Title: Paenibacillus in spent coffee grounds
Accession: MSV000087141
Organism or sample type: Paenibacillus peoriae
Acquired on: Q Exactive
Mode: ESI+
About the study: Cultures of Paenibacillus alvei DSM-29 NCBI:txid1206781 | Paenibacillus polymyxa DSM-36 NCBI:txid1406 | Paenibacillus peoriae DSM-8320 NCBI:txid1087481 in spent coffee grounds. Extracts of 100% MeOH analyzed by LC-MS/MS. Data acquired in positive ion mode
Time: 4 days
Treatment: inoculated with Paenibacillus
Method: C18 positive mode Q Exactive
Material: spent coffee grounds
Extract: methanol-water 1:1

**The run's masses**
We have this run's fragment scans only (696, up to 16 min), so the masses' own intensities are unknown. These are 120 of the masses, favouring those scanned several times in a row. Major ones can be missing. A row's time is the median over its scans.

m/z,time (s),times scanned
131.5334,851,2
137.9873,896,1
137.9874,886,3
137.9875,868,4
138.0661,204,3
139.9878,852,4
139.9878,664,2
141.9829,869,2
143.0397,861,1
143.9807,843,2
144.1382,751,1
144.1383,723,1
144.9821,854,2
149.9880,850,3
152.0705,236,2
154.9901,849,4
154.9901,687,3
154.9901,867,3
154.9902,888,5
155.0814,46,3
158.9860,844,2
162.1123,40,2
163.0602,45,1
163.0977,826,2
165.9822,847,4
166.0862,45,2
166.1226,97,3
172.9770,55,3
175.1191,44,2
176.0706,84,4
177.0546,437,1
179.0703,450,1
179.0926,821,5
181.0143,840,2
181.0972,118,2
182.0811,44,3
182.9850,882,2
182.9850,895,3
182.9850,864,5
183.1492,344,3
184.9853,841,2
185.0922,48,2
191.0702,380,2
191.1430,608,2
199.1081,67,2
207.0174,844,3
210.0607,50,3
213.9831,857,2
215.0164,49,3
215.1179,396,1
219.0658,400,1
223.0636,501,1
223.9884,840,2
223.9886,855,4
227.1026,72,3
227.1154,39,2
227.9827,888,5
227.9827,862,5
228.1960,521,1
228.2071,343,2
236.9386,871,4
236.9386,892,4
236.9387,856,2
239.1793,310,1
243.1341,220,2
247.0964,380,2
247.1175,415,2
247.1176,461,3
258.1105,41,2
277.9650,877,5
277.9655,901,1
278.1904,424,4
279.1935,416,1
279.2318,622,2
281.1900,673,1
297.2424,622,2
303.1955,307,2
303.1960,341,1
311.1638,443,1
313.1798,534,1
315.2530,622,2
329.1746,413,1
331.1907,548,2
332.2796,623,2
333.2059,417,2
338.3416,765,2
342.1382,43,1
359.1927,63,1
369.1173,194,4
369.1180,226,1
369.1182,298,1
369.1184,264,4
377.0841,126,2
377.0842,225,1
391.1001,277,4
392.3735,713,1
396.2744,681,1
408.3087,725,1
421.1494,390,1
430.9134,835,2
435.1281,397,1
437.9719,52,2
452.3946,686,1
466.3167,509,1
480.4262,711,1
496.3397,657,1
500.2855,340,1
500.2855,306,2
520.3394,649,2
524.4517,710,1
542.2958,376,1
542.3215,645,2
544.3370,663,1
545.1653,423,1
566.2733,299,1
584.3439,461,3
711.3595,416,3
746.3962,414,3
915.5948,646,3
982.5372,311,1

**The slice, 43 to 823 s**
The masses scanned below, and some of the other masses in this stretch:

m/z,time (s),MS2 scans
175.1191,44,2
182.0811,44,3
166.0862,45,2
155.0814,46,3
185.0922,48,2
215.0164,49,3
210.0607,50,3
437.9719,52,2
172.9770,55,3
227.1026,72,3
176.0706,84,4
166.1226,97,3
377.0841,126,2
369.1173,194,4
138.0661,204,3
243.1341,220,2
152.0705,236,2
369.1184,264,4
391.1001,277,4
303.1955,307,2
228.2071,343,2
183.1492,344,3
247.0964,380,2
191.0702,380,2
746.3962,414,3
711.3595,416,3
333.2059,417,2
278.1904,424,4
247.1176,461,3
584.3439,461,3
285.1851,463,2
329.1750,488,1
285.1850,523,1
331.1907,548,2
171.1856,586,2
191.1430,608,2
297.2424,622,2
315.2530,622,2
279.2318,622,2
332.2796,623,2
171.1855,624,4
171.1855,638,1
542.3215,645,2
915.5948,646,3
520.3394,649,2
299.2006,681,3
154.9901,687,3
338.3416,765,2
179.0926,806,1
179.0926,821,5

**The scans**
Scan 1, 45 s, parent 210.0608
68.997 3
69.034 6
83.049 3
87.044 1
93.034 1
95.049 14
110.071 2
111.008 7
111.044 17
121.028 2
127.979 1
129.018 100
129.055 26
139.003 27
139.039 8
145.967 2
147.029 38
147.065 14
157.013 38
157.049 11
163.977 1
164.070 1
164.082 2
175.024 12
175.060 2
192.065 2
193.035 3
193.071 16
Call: [M+NH4]+, C6H8O7, O=C(O)CC(O)(CC(=O)O)C(=O)O, Citric acid [level 2]. Belongs to Organic acids and derivatives > Carboxylic acids and derivatives.
Peak formulas, by exact mass:
68.997: C3HO2+
69.034: C4H5O+
83.049: C5H7O+
111.008: C5H3O3+
129.018: C5H5O4+
147.029: C5H7O5+ (loss of CH5NO2)
157.013: C6H5O5+ (loss of 2 H2O + NH3)
175.024: C6H7O6+ (loss of H2O + NH3)
193.035: C6H9O7+ (loss of NH3)

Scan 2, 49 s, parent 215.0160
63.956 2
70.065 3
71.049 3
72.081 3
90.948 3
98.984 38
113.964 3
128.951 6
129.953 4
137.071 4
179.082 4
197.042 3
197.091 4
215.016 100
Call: Elutes with scan 1, and together they fit one molecule, C6H8O7, as [M+NH4]+ there and [M+Na]+ here. Without that clue: Likely inorganic or metal-containing ion. A better scan would help confirm this. (p = 0.77)

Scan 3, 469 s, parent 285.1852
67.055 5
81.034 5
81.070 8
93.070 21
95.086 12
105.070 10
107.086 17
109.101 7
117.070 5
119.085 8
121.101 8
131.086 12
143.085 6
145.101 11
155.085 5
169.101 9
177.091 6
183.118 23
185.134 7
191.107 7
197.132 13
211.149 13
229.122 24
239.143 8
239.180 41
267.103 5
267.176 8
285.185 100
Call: Ion formula C19H25O2+; adduct and structure open. (p = 1.00).
Peak formulas, by exact mass:
67.055: C5H7+
81.034: C5H5O+
81.070: C6H9+
93.070: C7H9+
95.086: C7H11+
105.070: C8H9+
107.086: C8H11+
109.101: C8H13+
117.070: C9H9+
119.085: C9H11+
121.101: C9H13+
131.086: C10H11+
143.085: C11H11+
145.101: C11H13+
155.085: C12H11+
169.101: C13H13+
177.091: C11H13O2+
183.118: C14H15+
191.107: C12H15O2+ (loss of C7H10)
197.132: C15H17+ (loss of C4H8O2)
211.149: C16H19+ (loss of C3H6O2)
229.122: C15H17O2+ (loss of C4H8)
239.143: C17H19O+ (loss of C2H6O)
239.180: C18H23+ (loss of CH2O2)
285.185: C19H25O2+ precursor

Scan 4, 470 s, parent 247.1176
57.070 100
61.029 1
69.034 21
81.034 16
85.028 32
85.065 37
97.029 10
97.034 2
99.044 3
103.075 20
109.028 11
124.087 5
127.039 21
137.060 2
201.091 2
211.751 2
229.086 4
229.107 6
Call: Ion formula C11H19O6+; adduct and structure open. (p = 1.00).
Peak formulas, by exact mass:
57.070: C4H9+
69.034: C4H5O+
81.034: C5H5O+
85.028: C4H5O2+
85.065: C5H9O+
97.029: C5H5O2+
103.075: C5H11O2+
109.028: C6H5O2+
127.039: C6H7O3+
229.107: C11H17O5+ (loss of H2O)

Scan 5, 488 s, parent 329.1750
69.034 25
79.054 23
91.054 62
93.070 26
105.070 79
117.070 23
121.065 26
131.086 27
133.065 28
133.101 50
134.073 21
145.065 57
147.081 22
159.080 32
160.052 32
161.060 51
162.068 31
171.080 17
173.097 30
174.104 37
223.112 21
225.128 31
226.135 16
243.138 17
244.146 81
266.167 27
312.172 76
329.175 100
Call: Ion formula C20H25O4+; adduct and structure open. (p = 0.95).
Peak formulas, by exact mass:
69.034: C4H5O+
79.054: C6H7+
91.054: C7H7+
93.070: C7H9+
105.070: C8H9+
117.070: C9H9+
121.065: C8H9O+
131.086: C10H11+
133.065: C9H9O+
133.101: C10H13+
134.073: C9H10O+•
145.065: C10H9O+
147.081: C10H11O+
159.080: C11H11O+
160.052: C10H8O2+•
161.060: C10H9O2+
162.068: C10H10O2+•
171.080: C12H11O+
173.097: C12H13O+
174.104: C12H14O+•
223.112: C16H15O+
225.128: C16H17O+
226.135: C16H18O+•
243.138: C16H19O2+ (loss of C4H6O2)
244.146: C16H20O2+•
266.167: C19H22O+•
312.172: C20H24O3+•
329.175: C20H25O4+ precursor

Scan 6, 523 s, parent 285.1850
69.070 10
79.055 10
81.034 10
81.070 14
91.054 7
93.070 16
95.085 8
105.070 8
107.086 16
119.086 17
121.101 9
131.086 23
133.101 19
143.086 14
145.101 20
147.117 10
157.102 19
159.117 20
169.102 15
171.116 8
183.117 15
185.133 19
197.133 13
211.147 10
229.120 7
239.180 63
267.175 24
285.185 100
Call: Ion formula C19H25O2+; adduct and structure open. (p = 0.99).
Peak formulas, by exact mass:
69.070: C5H9+
79.055: C6H7+
81.034: C5H5O+
81.070: C6H9+
91.054: C7H7+
93.070: C7H9+
95.085: C7H11+
105.070: C8H9+
107.086: C8H11+
119.086: C9H11+
121.101: C9H13+
131.086: C10H11+
133.101: C10H13+
143.086: C11H11+
145.101: C11H13+
147.117: C11H15+
157.102: C12H13+
159.117: C12H15+
169.102: C13H13+
183.117: C14H15+
185.133: C14H17+
197.133: C15H17+ (loss of C4H8O2)
211.147: C16H19+ (loss of C3H6O2)
239.180: C18H23+ (loss of CH2O2)
267.175: C19H23O+ (loss of H2O)
285.185: C19H25O2+ precursor
Possible structures (probability):
acalycixeniolide C, C=C=CCC=C1C(=O)OCC2C(=C)CCC=C(C)CCC12 as [M+H]+, p=0.06
C=C1CCC2OC2(C)CCC2C(=CC=CCC)C(=O)OCC12 as [M+H-H2O]+, p=0.04
other, p=0.90

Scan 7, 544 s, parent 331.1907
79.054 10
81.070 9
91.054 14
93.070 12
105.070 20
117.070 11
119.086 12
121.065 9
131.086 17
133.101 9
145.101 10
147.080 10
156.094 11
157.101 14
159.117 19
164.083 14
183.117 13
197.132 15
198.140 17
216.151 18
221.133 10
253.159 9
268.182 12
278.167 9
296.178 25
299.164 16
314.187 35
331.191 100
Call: Ion formula C20H27O4+; adduct and structure open. (p = 0.93).
Peak formulas, by exact mass:
79.054: C6H7+
81.070: C6H9+
91.054: C7H7+
93.070: C7H9+
105.070: C8H9+
117.070: C9H9+
119.086: C9H11+
121.065: C8H9O+
131.086: C10H11+
133.101: C10H13+
145.101: C11H13+
147.080: C10H11O+
156.094: C12H12+•
157.101: C12H13+
159.117: C12H15+
164.083: C10H12O2+•
183.117: C14H15+
197.132: C15H17+
198.140: C15H18+•
216.151: C15H20O+•
221.133: C17H17+
253.159: C18H21O+ (loss of C2H6O3)
268.182: C19H24O+•
278.167: C20H22O+•
296.178: C20H24O2+•
299.164: C19H23O3+ (loss of CH4O)
314.187: C20H26O3+•
331.191: C20H27O4+ precursor

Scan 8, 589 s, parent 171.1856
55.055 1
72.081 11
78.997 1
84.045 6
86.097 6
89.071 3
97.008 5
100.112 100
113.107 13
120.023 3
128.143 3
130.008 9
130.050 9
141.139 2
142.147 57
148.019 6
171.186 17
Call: Likely formula C10H22N2 ([M+H]+, ion C10H23N2+). (p = 0.86).
Peak formulas, by exact mass:
72.081: C4H10N+ (loss of C6H13N)
86.097: C5H12N+ (loss of C5H11N)
100.112: C6H14N+ (loss of C4H9N)
113.107: C6H13N2+ (loss of C4H10)
171.186: C10H23N2+ precursor
Possible structures for C10H22N2 [M+H]+ (probability):
N,N,N',N'-tetraethylethene-1,2-diamine, CCN(C=CN(CC)CC)CC, p=0.17
other, p=0.83

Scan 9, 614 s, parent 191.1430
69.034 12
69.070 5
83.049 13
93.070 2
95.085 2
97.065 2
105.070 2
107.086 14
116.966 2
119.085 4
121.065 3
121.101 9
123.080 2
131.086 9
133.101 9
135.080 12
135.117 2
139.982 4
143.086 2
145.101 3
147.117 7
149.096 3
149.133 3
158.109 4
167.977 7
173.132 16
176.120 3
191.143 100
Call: Likely formula C13H18O ([M+H]+, ion C13H19O+). (p = 0.74). Likely class: Organooxygen compounds.
Peak formulas, by exact mass:
69.034: C4H5O+
69.070: C5H9+
83.049: C5H7O+
93.070: C7H9+ (loss of C6H10O)
95.085: C7H11+ (loss of C6H8O)
97.065: C6H9O+ (loss of C7H10)
105.070: C8H9+ (loss of C5H10O)
107.086: C8H11+ (loss of C5H8O)
119.085: C9H11+ (loss of C4H8O)
121.065: C8H9O+ (loss of C5H10)
121.101: C9H13+ (loss of C4H6O)
123.080: C8H11O+ (loss of C5H8)
131.086: C10H11+ (loss of C3H8O)
133.101: C10H13+ (loss of C3H6O)
135.080: C9H11O+ (loss of C4H8)
135.117: C10H15+ (loss of C3H4O)
143.086: C11H11+
145.101: C11H13+ (loss of C2H6O)
147.117: C11H15+ (loss of C2H4O)
149.096: C10H13O+ (loss of C3H6)
149.133: C11H17+ (loss of C2H2O)
158.109: C12H14+•
173.132: C13H17+ (loss of H2O)
176.120: C12H16O+•
191.143: C13H19O+ precursor
Possible structures for C13H18O [M+H]+ (probability):
4-[(E)-but-2-enylidene]-3,5,5-trimethylcyclohex-2-en-1-one, CC=CC=C1C(C)=CC(=O)CC1(C)C, p=0.28
Damascenone, CC=CC(=O)C1=C(C)C=CCC1(C)C, p=0.26
1,5,9-trimethylbicyclo[4.3.1]deca-4,8-dien-3-one, CC1=CC(=O)CC2(C)CC1CC=C2C, p=0.04
4,8,8a-trimethyl-1,4a,5,6-tetrahydronaphthalen-2-one, CC1=CC(=O)CC2(C)C(C)=CCCC12, p=0.04
5,5,7-trimethyl-3,4,4a,6-tetrahydronaphthalen-2-one, CC1=CC2=CC(=O)CCC2C(C)(C)C1, p=0.03
other, p=0.35

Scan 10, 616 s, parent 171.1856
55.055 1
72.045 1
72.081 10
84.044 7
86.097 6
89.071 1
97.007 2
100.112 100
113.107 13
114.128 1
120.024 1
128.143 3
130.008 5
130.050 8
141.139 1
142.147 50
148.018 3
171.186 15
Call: Likely formula C10H22N2 ([M+H]+, ion C10H23N2+). (p = 0.87).
Peak formulas, by exact mass:
72.081: C4H10N+ (loss of C6H13N)
86.097: C5H12N+ (loss of C5H11N)
100.112: C6H14N+ (loss of C4H9N)
113.107: C6H13N2+ (loss of C4H10)
171.186: C10H23N2+ precursor
Possible structures for C10H22N2 [M+H]+ (probability):
N,N,N',N'-tetraethylethene-1,2-diamine, CCN(C=CN(CC)CC)CC, p=0.17
other, p=0.83

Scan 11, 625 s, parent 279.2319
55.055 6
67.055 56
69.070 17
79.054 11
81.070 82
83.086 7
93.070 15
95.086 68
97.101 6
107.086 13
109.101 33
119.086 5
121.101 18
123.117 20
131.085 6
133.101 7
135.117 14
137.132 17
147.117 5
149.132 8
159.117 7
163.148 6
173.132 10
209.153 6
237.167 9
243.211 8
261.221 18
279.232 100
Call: Ion formula C18H31O2+; adduct and structure open. (p = 1.00). Likely class: Fatty Acyls.
Peak formulas, by exact mass:
55.055: C4H7+
67.055: C5H7+
69.070: C5H9+
79.054: C6H7+
81.070: C6H9+
83.086: C6H11+
93.070: C7H9+
95.086: C7H11+
97.101: C7H13+
107.086: C8H11+
109.101: C8H13+
119.086: C9H11+
121.101: C9H13+
123.117: C9H15+
131.085: C10H11+
133.101: C10H13+
135.117: C10H15+
137.132: C10H17+
147.117: C11H15+
149.132: C11H17+
163.148: C12H19+
209.153: C13H21O2+ (loss of C5H10)
243.211: C18H27+ (loss of 2 H2O)
261.221: C18H29O+ (loss of H2O)
279.232: C18H31O2+ precursor

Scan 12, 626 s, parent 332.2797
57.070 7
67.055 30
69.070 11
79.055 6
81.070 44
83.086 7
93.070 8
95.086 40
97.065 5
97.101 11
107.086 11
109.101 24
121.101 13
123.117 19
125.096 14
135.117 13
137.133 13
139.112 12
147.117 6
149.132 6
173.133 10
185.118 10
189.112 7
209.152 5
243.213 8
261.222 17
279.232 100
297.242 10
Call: Likely formula C18H34O4 ([M+NH4]+, ion C18H38NO4+). (p = 0.93). Likely class: Fatty Acyls.
Peak formulas, by exact mass:
57.070: C4H9+
67.055: C5H7+
69.070: C5H9+
79.055: C6H7+
81.070: C6H9+
83.086: C6H11+
93.070: C7H9+
95.086: C7H11+
97.065: C6H9O+
97.101: C7H13+
107.086: C8H11+
109.101: C8H13+
121.101: C9H13+
123.117: C9H15+
125.096: C8H13O+
135.117: C10H15+
137.133: C10H17+
139.112: C9H15O+
147.117: C11H15+
149.132: C11H17+
173.133: C13H17+
189.112: C9H17O4+
261.222: C18H29O+
279.232: C18H31O2+ (loss of 2 H2O + NH3)
297.242: C18H33O3+ (loss of H2O + NH3)

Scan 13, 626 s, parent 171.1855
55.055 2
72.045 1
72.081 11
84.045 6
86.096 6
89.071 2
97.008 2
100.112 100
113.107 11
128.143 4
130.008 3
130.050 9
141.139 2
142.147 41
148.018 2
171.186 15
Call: Likely formula C10H22N2 ([M+H]+, ion C10H23N2+). (p = 0.87).
Peak formulas, by exact mass:
72.081: C4H10N+ (loss of C6H13N)
86.096: C5H12N+ (loss of C5H11N)
100.112: C6H14N+ (loss of C4H9N)
113.107: C6H13N2+ (loss of C4H10)
171.186: C10H23N2+ precursor
Possible structures for C10H22N2 [M+H]+ (probability):
N,N,N',N'-tetraethylethene-1,2-diamine, CCN(C=CN(CC)CC)CC, p=0.17
other, p=0.83

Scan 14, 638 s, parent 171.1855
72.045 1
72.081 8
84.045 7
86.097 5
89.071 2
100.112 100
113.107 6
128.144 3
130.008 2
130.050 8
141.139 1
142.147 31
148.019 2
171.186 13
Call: Likely formula C10H22N2 ([M+H]+, ion C10H23N2+). (p = 0.87).
Peak formulas, by exact mass:
72.081: C4H10N+ (loss of C6H13N)
86.097: C5H12N+ (loss of C5H11N)
100.112: C6H14N+ (loss of C4H9N)
113.107: C6H13N2+ (loss of C4H10)
171.186: C10H23N2+ precursor
Possible structures for C10H22N2 [M+H]+ (probability):
N,N,N',N'-tetraethylethene-1,2-diamine, CCN(C=CN(CC)CC)CC, p=0.17
other, p=0.83

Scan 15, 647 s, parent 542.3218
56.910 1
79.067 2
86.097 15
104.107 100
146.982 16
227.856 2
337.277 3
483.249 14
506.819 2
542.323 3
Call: Likely formula C26H50NO7P ([M+Na]+, ion C26H50NNaO7P+). (p = 0.99).
Peak formulas, by exact mass:
86.097: C5H12N+
104.107: C5H14NO+
146.982: C2H5NaO4P+
483.249: C23H41NaO7P+ (loss of C3H9N)
542.323: C26H50NNaO7P+ precursor

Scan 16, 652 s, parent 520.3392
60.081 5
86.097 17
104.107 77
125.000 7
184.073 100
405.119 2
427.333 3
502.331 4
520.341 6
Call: Elutes with scan 15, and together they fit one molecule, C26H50NO7P, as [M+Na]+ there and [M+H]+ here. [M+H]+ of LPC 18:2, C26H50NO7P (rule-based lipid annotation).
Peak formulas, by exact mass:
60.081: C3H10N+
86.097: C5H12N+
104.107: C5H14NO+
125.000: C2H6O4P+
184.073: C5H15NO4P+
502.331: C26H49NO6P+ (loss of H2O)
520.341: C26H51NO7P+ precursor

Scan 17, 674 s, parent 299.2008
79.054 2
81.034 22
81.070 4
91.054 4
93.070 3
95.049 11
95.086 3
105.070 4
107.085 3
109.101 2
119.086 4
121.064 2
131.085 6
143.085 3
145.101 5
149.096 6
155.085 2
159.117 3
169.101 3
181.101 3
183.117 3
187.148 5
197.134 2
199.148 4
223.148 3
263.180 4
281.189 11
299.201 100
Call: Ion formula C20H27O2+; adduct and structure open. (p = 1.00).
Peak formulas, by exact mass:
79.054: C6H7+
81.034: C5H5O+
81.070: C6H9+
91.054: C7H7+
93.070: C7H9+
95.049: C6H7O+
95.086: C7H11+
105.070: C8H9+
107.085: C8H11+
109.101: C8H13+
119.086: C9H11+
121.064: C8H9O+
131.085: C10H11+
143.085: C11H11+
145.101: C11H13+
149.096: C10H13O+
155.085: C12H11+
159.117: C12H15+
169.101: C13H13+
181.101: C14H13+
183.117: C14H15+
187.148: C14H19+
199.148: C15H19+
223.148: C17H19+ (loss of C3H8O2)
263.180: C20H23+ (loss of 2 H2O)
281.189: C20H25O+ (loss of H2O)
299.201: C20H27O2+ precursor

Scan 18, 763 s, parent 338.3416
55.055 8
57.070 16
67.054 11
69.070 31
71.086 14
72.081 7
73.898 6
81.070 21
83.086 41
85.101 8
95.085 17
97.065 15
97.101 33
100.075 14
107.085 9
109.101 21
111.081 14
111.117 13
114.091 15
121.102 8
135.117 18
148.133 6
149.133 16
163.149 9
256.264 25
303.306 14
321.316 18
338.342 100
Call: Ion formula C22H44NO+; adduct and structure open. Possibly formed in the source. (p = 1.00).
Peak formulas, by exact mass:
55.055: C4H7+
57.070: C4H9+
67.054: C5H7+
69.070: C5H9+
71.086: C5H11+
72.081: C4H10N+
81.070: C6H9+
83.086: C6H11+
85.101: C6H13+
95.085: C7H11+
97.065: C6H9O+
97.101: C7H13+
100.075: C5H10NO+
107.085: C8H11+
109.101: C8H13+
111.081: C7H11O+
111.117: C8H15+
114.091: C6H12NO+
121.102: C9H13+
135.117: C10H15+
149.133: C11H17+
163.149: C12H19+
256.264: C16H34NO+ (loss of C6H10)
303.306: C22H39+ (loss of H2O + NH3)
321.316: C22H41O+ (loss of NH3)
338.342: C22H44NO+ precursor

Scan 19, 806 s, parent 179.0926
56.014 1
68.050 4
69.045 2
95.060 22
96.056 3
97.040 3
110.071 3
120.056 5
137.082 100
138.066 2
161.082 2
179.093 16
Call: Ion formula C8H11N4O+; adduct and structure open. (p = 1.00).
Peak formulas, by exact mass:
95.060: C5H7N2+ (loss of C3H4N2O)
120.056: C6H6N3+ (loss of C2H5NO)
137.082: C6H9N4+ (loss of C2H2O)
179.093: C8H11N4O+ precursor

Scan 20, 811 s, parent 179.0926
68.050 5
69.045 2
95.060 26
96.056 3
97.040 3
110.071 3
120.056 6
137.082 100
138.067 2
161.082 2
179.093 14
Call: Ion formula C8H11N4O+; adduct and structure open. (p = 1.00).
Peak formulas, by exact mass:
68.050: C4H6N+
95.060: C5H7N2+ (loss of C3H4N2O)
120.056: C6H6N3+ (loss of C2H5NO)
137.082: C6H9N4+ (loss of C2H2O)
179.093: C8H11N4O+ precursor

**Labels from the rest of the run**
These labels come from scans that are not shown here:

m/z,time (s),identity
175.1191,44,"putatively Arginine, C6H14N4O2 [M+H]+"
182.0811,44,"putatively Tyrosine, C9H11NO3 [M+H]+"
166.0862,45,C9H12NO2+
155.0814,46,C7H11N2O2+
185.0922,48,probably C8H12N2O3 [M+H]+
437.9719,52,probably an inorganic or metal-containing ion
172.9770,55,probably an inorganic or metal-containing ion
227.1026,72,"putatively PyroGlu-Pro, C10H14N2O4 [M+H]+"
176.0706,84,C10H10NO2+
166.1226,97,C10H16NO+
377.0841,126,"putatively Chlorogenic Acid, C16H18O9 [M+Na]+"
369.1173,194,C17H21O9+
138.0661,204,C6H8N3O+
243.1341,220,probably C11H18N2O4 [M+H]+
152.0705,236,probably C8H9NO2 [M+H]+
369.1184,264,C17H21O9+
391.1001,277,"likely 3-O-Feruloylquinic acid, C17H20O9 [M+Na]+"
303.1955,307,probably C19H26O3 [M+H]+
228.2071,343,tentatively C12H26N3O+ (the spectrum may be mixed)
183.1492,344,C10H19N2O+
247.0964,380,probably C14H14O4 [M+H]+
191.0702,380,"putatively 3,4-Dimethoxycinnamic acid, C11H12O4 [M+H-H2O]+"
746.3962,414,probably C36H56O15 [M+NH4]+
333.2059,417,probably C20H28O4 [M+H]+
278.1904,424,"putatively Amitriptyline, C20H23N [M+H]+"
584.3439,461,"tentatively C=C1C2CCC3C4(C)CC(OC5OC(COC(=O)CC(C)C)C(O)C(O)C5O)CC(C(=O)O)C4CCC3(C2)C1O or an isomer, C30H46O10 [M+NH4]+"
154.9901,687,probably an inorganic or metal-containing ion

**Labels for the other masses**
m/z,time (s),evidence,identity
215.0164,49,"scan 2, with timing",probably [M+Na]+ of the molecule that gives 210.0607 (putatively Citric acid)
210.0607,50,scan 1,"putatively Citric acid, C6H8O7 [M+NH4]+"
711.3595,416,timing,probably [M+H-H2O]+ of the molecule that gives 746.3962 (C36H56O15)
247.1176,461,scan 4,C11H19O6+
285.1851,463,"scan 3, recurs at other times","C19H25O2+ (perhaps background, or a peak's tail)"
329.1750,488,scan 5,C20H25O4+
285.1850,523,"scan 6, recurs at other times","C19H25O2+ (perhaps background, or a peak's tail)"
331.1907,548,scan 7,C20H27O4+
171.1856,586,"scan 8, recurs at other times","probably C10H22N2 [M+H]+ (perhaps background, or a peak's tail)"
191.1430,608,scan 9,probably C13H18O [M+H]+
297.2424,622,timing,probably [M+H-H2O]+ of the molecule that gives 332.2796 (C18H34O4)
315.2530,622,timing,probably [M+H]+ of the molecule that gives 332.2796 (C18H34O4)
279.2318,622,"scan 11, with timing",probably [M+H-2H2O]+ of the molecule that gives 332.2796 (C18H34O4)
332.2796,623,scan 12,probably C18H34O4 [M+NH4]+
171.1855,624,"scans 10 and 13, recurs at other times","probably C10H22N2 [M+H]+ (perhaps background, or a peak's tail)"
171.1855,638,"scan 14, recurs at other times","probably C10H22N2 [M+H]+ (perhaps background, or a peak's tail)"
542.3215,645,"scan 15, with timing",probably [M+Na]+ of the molecule that gives 520.3394 (LPC 18:2)
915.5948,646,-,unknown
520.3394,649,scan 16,"LPC 18:2, C26H50NO7P [M+H]+"
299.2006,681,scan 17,C20H27O2+
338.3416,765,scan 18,C22H44NO+
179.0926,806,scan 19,C8H11N4O+
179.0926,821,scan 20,C8H11N4O+

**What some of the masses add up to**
- At 50 s, 2 masses probably come from one molecule, putatively Citric acid (C6H8O7): 210.0607 [M+NH4]+ and 215.0164 [M+Na]+.
- At 414 s, 2 masses probably come from one molecule, C36H56O15: 746.3962 [M+NH4]+ and 711.3595 [M+H-H2O]+.
- At 623 s, 4 masses probably come from one molecule, C18H34O4: 332.2796 [M+NH4]+, 315.2530 [M+H]+, 297.2424 [M+H-H2O]+ and 279.2318 [M+H-2H2O]+.
- At 649 s, 2 masses probably come from one molecule, LPC 18:2 (C26H50NO7P): 520.3394 [M+H]+ and 542.3215 [M+Na]+.